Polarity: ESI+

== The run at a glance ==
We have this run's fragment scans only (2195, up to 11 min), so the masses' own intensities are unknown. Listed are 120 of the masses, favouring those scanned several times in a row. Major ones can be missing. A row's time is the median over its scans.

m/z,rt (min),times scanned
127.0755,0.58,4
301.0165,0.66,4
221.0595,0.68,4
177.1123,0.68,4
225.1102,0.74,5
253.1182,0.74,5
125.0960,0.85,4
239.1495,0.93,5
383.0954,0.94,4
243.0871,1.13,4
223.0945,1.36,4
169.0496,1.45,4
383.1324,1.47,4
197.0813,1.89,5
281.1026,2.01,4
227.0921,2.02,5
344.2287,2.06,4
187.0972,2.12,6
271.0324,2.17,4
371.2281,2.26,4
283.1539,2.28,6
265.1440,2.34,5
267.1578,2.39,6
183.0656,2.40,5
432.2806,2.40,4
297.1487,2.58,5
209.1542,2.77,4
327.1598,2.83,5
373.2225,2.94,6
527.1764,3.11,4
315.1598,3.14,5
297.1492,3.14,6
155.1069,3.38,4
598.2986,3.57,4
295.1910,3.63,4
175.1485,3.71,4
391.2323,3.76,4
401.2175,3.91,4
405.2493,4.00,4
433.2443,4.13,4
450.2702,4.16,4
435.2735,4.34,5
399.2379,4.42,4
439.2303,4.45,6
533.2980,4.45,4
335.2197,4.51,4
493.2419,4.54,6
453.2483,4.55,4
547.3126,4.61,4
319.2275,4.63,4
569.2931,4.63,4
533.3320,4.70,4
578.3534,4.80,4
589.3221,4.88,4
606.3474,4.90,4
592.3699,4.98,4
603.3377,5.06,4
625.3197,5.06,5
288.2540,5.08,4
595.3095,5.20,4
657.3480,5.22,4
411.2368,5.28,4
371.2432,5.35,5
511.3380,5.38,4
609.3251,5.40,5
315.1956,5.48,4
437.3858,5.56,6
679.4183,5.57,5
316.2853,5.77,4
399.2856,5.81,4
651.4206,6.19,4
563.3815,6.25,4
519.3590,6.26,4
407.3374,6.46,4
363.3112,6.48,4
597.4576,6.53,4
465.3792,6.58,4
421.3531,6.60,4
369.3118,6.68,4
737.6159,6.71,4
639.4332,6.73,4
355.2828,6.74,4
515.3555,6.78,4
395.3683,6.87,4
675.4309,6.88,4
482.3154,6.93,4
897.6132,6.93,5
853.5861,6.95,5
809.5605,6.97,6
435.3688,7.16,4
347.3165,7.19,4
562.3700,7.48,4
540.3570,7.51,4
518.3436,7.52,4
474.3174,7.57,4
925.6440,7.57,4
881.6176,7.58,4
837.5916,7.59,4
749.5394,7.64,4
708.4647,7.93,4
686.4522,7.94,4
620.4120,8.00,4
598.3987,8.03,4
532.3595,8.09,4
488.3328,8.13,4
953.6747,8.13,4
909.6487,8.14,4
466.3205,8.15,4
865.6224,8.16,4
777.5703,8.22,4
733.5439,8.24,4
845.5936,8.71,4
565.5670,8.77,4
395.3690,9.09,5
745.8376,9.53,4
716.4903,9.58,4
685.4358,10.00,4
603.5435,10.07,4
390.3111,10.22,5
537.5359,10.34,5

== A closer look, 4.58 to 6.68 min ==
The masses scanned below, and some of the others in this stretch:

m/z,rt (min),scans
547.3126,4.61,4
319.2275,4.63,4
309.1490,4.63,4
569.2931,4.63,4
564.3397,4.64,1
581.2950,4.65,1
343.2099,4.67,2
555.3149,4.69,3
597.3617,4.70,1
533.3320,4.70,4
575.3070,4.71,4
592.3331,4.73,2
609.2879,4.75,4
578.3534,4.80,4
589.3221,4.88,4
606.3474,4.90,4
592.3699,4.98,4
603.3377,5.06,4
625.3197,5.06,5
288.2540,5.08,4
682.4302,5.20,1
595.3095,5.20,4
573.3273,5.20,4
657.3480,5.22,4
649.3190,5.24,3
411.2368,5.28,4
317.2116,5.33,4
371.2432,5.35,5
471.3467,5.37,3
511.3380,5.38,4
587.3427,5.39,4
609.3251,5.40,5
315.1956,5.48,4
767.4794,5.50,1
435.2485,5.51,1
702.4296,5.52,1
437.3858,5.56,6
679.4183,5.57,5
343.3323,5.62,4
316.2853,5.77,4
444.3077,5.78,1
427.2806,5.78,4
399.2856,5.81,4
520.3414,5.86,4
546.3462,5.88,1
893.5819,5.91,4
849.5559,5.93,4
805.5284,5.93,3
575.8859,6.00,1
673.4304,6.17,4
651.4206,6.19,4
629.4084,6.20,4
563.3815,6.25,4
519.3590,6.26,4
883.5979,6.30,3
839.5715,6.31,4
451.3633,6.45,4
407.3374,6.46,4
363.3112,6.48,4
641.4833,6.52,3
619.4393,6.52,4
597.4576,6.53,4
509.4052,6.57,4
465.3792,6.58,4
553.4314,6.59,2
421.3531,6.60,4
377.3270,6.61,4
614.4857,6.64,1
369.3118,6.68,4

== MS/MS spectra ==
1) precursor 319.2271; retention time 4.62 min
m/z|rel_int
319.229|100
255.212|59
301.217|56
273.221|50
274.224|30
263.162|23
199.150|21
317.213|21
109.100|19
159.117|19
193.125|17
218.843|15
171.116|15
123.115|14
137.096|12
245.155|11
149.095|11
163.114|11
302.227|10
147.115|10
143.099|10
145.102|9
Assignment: Composition C20H31O3+; not identified further. A better scan would help confirm this.

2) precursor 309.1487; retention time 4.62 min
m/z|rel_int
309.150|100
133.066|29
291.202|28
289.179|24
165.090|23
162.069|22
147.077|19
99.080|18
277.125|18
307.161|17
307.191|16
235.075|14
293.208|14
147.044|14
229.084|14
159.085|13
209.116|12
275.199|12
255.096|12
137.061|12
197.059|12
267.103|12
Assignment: Composition C20H21O3+; not identified further. A better scan would help confirm this.

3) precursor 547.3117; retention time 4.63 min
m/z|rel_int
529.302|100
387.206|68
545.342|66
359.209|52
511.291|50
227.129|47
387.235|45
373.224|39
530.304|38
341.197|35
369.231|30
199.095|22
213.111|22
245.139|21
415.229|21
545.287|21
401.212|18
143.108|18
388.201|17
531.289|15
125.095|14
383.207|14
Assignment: Precursor loses H2O to 529.302, 2 H2O to 511.291. No formula scored well. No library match.

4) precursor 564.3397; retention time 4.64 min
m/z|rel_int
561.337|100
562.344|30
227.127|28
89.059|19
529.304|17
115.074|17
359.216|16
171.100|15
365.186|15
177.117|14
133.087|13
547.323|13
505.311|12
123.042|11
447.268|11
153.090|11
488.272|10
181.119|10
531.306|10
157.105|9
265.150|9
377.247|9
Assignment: Best ion formula, uncertain: C27H50NO11+. This spectrum alone may not be enough to confirm it.

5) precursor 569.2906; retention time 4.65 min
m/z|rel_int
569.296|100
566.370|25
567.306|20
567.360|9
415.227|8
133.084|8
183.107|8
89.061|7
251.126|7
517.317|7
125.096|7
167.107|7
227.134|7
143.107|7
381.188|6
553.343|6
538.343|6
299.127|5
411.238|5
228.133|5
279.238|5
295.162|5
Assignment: Small ions: 143.107 C8H15O2+, 125.096 C8H13O+. No formula scored well. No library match.

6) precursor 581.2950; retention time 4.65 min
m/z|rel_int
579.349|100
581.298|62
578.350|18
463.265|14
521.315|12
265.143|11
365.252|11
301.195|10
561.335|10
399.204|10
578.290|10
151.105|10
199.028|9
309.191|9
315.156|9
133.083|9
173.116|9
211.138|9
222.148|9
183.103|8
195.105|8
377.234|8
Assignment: No formula scored well. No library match.

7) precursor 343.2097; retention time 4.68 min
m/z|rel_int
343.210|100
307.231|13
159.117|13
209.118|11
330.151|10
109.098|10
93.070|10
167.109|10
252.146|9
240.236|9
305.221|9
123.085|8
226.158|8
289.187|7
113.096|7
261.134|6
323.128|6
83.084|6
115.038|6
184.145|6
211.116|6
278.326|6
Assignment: Best ion formula, uncertain: C16H32NaO6+. This ion alone may not settle the call.

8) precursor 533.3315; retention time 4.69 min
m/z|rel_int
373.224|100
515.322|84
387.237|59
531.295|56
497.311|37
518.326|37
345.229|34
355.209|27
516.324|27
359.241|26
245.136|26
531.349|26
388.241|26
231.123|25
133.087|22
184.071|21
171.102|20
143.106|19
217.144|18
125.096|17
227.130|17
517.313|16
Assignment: Best ion formula, uncertain: C27H49O10+. This spectrum alone may not be enough to confirm it.

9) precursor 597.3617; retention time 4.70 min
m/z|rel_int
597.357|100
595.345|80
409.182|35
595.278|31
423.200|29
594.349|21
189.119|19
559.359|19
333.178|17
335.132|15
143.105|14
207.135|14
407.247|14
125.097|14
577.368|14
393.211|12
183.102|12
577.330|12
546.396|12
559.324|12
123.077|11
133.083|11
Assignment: Small ions: 125.097 C8H13O+. No formula scored well. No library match.

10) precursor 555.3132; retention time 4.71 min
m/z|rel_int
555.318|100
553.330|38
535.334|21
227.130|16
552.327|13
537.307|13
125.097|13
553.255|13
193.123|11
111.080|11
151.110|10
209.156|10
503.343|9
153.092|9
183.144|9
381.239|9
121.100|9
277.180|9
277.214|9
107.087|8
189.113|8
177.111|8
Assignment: Best ion formula, uncertain: C27H48NaO10+. This ion alone may not settle the call.

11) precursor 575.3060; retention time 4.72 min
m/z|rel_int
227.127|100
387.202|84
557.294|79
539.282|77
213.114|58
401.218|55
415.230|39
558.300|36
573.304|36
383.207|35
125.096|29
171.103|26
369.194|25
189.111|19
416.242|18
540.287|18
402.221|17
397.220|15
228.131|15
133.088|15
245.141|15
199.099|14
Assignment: Best ion formula, uncertain: C28H47O12+. A better scan would help confirm this.

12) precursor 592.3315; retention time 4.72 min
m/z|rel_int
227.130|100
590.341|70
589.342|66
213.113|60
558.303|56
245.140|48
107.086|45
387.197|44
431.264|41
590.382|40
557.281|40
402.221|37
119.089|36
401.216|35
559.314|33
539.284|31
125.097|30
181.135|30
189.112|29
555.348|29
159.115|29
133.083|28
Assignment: Best ion formula, uncertain: C28H50NO12+. A better scan would help confirm this.

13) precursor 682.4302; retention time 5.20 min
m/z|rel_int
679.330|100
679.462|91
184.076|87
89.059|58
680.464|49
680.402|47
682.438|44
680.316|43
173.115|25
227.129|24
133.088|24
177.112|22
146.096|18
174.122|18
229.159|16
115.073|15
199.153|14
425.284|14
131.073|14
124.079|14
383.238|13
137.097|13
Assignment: Small ions: 146.096 C10H12N+, 137.097 C9H13O+. No formula scored well. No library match.

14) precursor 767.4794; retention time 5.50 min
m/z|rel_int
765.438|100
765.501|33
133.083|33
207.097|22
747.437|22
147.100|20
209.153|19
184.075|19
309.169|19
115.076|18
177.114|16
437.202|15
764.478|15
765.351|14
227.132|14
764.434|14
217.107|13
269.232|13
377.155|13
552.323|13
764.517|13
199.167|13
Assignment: Small ions: 115.076 C6H11O2+. No formula scored well. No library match.

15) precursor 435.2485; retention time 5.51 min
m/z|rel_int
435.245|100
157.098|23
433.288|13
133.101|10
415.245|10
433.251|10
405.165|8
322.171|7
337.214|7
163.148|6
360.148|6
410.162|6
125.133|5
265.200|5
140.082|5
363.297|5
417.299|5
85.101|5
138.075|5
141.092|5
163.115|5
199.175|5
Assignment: Small ions: 163.148 C12H19+, 157.098 C7H13N2O2+, 140.082 C6H10N3O+, 133.101 C10H13+, 125.133 C9H17+, 85.101 C6H13+. No formula scored well. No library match.

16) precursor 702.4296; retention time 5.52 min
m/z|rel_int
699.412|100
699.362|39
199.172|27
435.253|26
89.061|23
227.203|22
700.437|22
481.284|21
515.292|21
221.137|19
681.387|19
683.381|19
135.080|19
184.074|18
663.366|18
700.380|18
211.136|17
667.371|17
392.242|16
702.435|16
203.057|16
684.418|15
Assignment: Precursor loses H2O to 684.418. Small ions: 135.080 C9H11O+. No formula scored well. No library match.

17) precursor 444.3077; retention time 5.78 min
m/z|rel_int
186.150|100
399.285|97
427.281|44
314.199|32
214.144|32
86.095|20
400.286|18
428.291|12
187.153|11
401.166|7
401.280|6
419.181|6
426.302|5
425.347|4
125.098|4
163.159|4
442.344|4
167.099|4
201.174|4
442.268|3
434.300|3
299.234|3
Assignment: Likely formula C22H38N2O6 ([M+NH4]+, ion C22H42N3O6+). Class: Peptidomimetics.
Candidates for C22H38N2O6 [M+NH4]+, with the chance of each:
  CC(C)C1OC(=O)C(C(C)C)N(C)C(=O)C(C(C)C)OC(=O)C(C(C)C)N(C)C1=O 0.31
  not listed 0.69
Peak assignments:
  186.150 C10H20NO2+
  214.144 C11H20NO3+
  314.199 C19H26N2O2+•
  399.285 C21H39N2O5+ loss of CH3NO
  427.281 C22H39N2O6+ loss of NH3

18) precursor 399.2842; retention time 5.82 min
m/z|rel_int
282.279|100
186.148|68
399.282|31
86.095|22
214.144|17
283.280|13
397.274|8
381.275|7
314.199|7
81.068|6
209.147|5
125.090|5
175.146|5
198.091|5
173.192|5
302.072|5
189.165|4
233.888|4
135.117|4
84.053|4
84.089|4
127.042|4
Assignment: Best ion formula, uncertain: C21H39N2O5+. Possibly formed in the source.
Peak assignments:
  135.117 C10H15+
  186.148 C10H20NO2+
  198.091 C13H12NO+
  214.144 C11H20NO3+
  282.279 C18H36NO+
  381.275 C21H37N2O4+ loss of H2O
  399.282 C21H39N2O5+ precursor

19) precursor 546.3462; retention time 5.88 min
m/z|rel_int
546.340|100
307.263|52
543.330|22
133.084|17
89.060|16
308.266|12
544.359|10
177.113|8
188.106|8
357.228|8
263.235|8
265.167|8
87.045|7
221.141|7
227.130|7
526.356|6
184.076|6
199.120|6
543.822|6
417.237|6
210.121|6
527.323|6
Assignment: Small ions: 89.060 C4H9O2+, 87.045 C4H7O2+. No formula scored well. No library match.

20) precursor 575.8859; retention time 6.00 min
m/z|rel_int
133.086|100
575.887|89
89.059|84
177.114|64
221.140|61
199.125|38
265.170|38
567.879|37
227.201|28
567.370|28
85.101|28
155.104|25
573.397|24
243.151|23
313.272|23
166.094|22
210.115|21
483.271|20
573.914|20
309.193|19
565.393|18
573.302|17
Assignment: Small ions: 133.086 C6H13O3+, 89.059 C4H9O2+, 85.101 C6H13+. No formula scored well. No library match.

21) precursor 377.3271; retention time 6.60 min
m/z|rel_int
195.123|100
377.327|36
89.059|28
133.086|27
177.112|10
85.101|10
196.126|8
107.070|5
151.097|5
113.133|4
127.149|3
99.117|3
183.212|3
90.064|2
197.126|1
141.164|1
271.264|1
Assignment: Likely formula C21H44O5 ([M+H]+, ion C21H45O5+). Class: Organooxygen compounds.
Candidates for C21H44O5 [M+H]+, with the chance of each:
  2-[2-[2-(2-tridecoxyethoxy)ethoxy]ethoxy]ethanol, CCCCCCCCCCCCCOCCOCCOCCOCCO 0.43
  2-[2-[2-[2-(11-methyldodecoxy)ethoxy]ethoxy]ethoxy]ethanol, CC(C)CCCCCCCCCCOCCOCCOCCOCCO 0.05
  not listed 0.52
Peak assignments:
  85.101 C6H13+
  107.070 C4H11O3+
  151.097 C6H15O4+
  195.123 C8H19O5+
  377.327 C21H45O5+ precursor

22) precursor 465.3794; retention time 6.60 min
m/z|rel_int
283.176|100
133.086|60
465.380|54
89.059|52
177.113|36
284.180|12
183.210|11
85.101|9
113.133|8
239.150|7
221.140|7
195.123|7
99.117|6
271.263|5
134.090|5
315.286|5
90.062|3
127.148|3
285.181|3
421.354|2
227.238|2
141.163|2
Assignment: Likely formula C25H52O7 ([M+H]+, ion C25H53O7+).
Candidates for C25H52O7 [M+H]+, with the chance of each:
  CCCCCCCCCCCCCOCCOCCOCCOCCOCCOCCO 0.34
  CC(C)CCCCCCCCCCOCCOCCOCCOCCOCCOCCO 0.13
  not listed 0.53
Peak assignments:
  85.101 C6H13+
  99.117 C7H15+
  113.133 C8H17+
  183.210 C13H27+
  195.123 C8H19O5+
  239.150 C10H23O6+
  271.263 C17H35O2+
  283.176 C12H27O7+
  465.380 C25H53O7+ precursor

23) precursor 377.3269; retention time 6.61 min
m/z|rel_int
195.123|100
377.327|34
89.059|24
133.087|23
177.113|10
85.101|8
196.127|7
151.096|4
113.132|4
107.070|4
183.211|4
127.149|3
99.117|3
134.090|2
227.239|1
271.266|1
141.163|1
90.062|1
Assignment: Likely formula C21H44O5 ([M+H]+, ion C21H45O5+). Class: Organooxygen compounds.
Candidates for C21H44O5 [M+H]+, with the chance of each:
  2-[2-[2-(2-tridecoxyethoxy)ethoxy]ethoxy]ethanol, CCCCCCCCCCCCCOCCOCCOCCOCCO 0.43
  2-[2-[2-[2-(11-methyldodecoxy)ethoxy]ethoxy]ethoxy]ethanol, CC(C)CCCCCCCCCCOCCOCCOCCOCCO 0.05
  not listed 0.52
Peak assignments:
  85.101 C6H13+
  151.096 C6H15O4+
  195.123 C8H19O5+
  377.327 C21H45O5+ precursor

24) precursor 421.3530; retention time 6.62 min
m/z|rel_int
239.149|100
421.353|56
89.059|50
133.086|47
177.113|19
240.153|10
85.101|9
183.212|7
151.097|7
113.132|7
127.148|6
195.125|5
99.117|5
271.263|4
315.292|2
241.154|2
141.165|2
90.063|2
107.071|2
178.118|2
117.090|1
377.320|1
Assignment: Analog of Laureth-5 (CCCCCCCCCCCCOCCOCCOCCOCCOCCO); mass difference +14.0157, +CH2. So [M+H]+ of C23H48O6. Most simply one more CH2 (methylated form or homolog), position undetermined.
Peak assignments:
  85.101 C6H13+
  99.117 C7H15+
  113.132 C8H17+
  117.090 C6H13O2+
  127.148 C9H19+
  141.165 C10H21+
  151.097 C6H15O4+
  183.212 C13H27+
  239.149 C10H23O6+
  421.353 C23H49O6+ precursor

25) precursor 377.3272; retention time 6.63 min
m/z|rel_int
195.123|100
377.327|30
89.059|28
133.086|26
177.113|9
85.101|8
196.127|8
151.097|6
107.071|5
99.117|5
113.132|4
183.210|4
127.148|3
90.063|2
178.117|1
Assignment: Likely formula C21H44O5 ([M+H]+, ion C21H45O5+).
Candidates for C21H44O5 [M+H]+, with the chance of each:
  2-[2-[2-(2-tridecoxyethoxy)ethoxy]ethoxy]ethanol, CCCCCCCCCCCCCOCCOCCOCCOCCO 0.43
  2-[2-[2-[2-(11-methyldodecoxy)ethoxy]ethoxy]ethoxy]ethanol, CC(C)CCCCCCCCCCOCCOCCOCCOCCO 0.05
  not listed 0.52
Peak assignments:
  85.101 C6H13+
  99.117 C7H15+
  107.071 C4H11O3+
  113.132 C8H17+
  151.097 C6H15O4+
  195.123 C8H19O5+
  377.327 C21H45O5+ precursor

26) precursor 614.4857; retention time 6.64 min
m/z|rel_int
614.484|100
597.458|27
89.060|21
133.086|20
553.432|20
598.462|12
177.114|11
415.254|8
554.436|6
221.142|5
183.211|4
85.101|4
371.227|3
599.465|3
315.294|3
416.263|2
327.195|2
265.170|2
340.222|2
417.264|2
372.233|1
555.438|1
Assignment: Composition C31H68NO10+; not identified further. Class: Organooxygen compounds.
Peak assignments:
  85.101 C6H13+
  89.060 C4H9O2+
  133.086 C6H13O3+
  183.211 C13H27+
  221.142 C13H19NO2+•
  415.254 C18H39O10+
  553.432 C29H61O9+ loss of C2H7NO
  597.458 C31H65O10+ loss of NH3
  614.484 C31H68NO10+ precursor

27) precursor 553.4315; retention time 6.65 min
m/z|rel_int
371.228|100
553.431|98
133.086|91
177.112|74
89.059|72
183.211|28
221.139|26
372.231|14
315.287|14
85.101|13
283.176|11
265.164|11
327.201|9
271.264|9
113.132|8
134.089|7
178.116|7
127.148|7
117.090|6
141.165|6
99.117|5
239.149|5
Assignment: Likely formula C29H60O9 ([M+H]+, ion C29H61O9+). Class: Organooxygen compounds.
Candidates for C29H60O9 [M+H]+, with the chance of each:
  CCCCCCCCCCCCCOCCOCCOCCOCCOCCOCCOCCOCCO 0.36
  CC(C)CCCCCCCCCCOCCOCCOCCOCCOCCOCCOCCOCCO 0.05
  not listed 0.59
Peak assignments:
  85.101 C6H13+
  89.059 C4H9O2+
  99.117 C7H15+
  113.132 C8H17+
  117.090 C6H13O2+
  127.148 C9H19+
  133.086 C6H13O3+
  177.112 C8H17O4+
  183.211 C13H27+
  221.139 C10H21O5+
  239.149 C10H23O6+
  271.264 C17H35O2+
  283.176 C12H27O7+
  327.201 C14H31O8+
  371.228 C16H35O9+
  553.431 C29H61O9+ precursor

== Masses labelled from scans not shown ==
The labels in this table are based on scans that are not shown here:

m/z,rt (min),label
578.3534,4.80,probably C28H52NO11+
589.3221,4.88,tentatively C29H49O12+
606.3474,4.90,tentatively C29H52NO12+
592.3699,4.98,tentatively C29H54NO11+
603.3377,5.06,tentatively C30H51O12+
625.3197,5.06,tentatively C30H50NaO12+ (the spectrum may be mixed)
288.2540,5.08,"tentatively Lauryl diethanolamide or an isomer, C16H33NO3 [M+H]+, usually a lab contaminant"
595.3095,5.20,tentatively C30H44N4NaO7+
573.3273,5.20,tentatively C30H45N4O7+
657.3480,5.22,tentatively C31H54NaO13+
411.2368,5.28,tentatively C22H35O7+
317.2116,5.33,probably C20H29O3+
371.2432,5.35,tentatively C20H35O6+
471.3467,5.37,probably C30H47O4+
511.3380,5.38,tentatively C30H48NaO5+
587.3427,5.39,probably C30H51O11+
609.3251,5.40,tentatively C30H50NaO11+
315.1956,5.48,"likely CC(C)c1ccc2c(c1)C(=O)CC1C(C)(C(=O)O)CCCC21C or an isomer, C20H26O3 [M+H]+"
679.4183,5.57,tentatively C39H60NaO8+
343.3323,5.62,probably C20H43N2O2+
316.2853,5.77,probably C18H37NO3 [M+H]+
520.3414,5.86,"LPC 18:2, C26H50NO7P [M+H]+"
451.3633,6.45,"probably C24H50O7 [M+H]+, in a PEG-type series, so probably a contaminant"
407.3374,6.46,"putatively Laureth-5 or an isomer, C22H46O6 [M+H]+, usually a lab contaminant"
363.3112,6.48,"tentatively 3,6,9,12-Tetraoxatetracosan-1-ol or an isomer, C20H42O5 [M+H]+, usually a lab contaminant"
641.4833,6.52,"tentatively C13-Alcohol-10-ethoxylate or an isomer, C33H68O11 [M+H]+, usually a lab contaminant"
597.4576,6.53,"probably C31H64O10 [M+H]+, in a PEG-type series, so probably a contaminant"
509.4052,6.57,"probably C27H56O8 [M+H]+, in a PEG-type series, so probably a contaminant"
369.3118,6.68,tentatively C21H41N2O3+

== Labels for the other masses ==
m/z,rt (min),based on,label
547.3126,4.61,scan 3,unknown
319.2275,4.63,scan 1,probably C20H31O3+
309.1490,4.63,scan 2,probably C20H21O3+
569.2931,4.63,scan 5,unknown
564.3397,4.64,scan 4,tentatively C27H50NO11+
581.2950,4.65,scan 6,unknown
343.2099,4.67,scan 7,tentatively C16H32NaO6+
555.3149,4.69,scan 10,tentatively C27H48NaO10+
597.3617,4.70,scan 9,unknown
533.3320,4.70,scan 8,tentatively C27H49O10+
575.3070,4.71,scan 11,tentatively C28H47O12+
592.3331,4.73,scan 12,tentatively C28H50NO12+
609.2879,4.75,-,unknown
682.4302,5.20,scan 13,unknown
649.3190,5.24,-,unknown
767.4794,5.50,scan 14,unknown
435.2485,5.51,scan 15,unknown
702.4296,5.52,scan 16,unknown
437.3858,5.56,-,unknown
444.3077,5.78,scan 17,probably C22H38N2O6 [M+NH4]+
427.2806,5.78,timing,probably [M+H]+ of the molecule that gives 444.3077 (C22H38N2O6)
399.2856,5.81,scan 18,tentatively C21H39N2O5+
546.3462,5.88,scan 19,unknown
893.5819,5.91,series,"likely an ethoxylated polymer, one of a series 44.026 Da apart in neutral mass"
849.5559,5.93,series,"likely an ethoxylated polymer, one of a series 44.026 Da apart in neutral mass"
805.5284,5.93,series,"likely an ethoxylated polymer, one of a series 44.026 Da apart in neutral mass"
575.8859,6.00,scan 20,unknown
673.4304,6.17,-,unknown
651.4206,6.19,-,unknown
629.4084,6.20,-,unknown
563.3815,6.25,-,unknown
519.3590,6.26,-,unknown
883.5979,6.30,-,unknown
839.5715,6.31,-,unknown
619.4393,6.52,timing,"probably [M+Na]+ of the molecule that gives 597.4576 (C31H64O10), in a PEG-type series, so probably a contaminant"
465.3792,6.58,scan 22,"probably C25H52O7 [M+H]+, in a PEG-type series, so probably a contaminant"
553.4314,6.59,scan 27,"probably C29H60O9 [M+H]+, in a PEG-type series, so probably a contaminant"
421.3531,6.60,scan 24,"probably C23H48O6 [M+H]+, in a PEG-type series, so probably a contaminant"
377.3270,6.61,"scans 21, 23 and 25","probably C21H44O5 [M+H]+, in a PEG-type series, so probably a contaminant"
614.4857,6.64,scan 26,C31H68NO10+

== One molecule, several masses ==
- At 5.78 min, 2 masses probably come from one molecule, C22H38N2O6: 444.3077 [M+NH4]+ and 427.2806 [M+H]+.
- At 6.53 min, 2 masses probably come from one molecule, C31H64O10, in a PEG-type series, so probably a contaminant: 597.4576 [M+H]+ and 619.4393 [M+Na]+.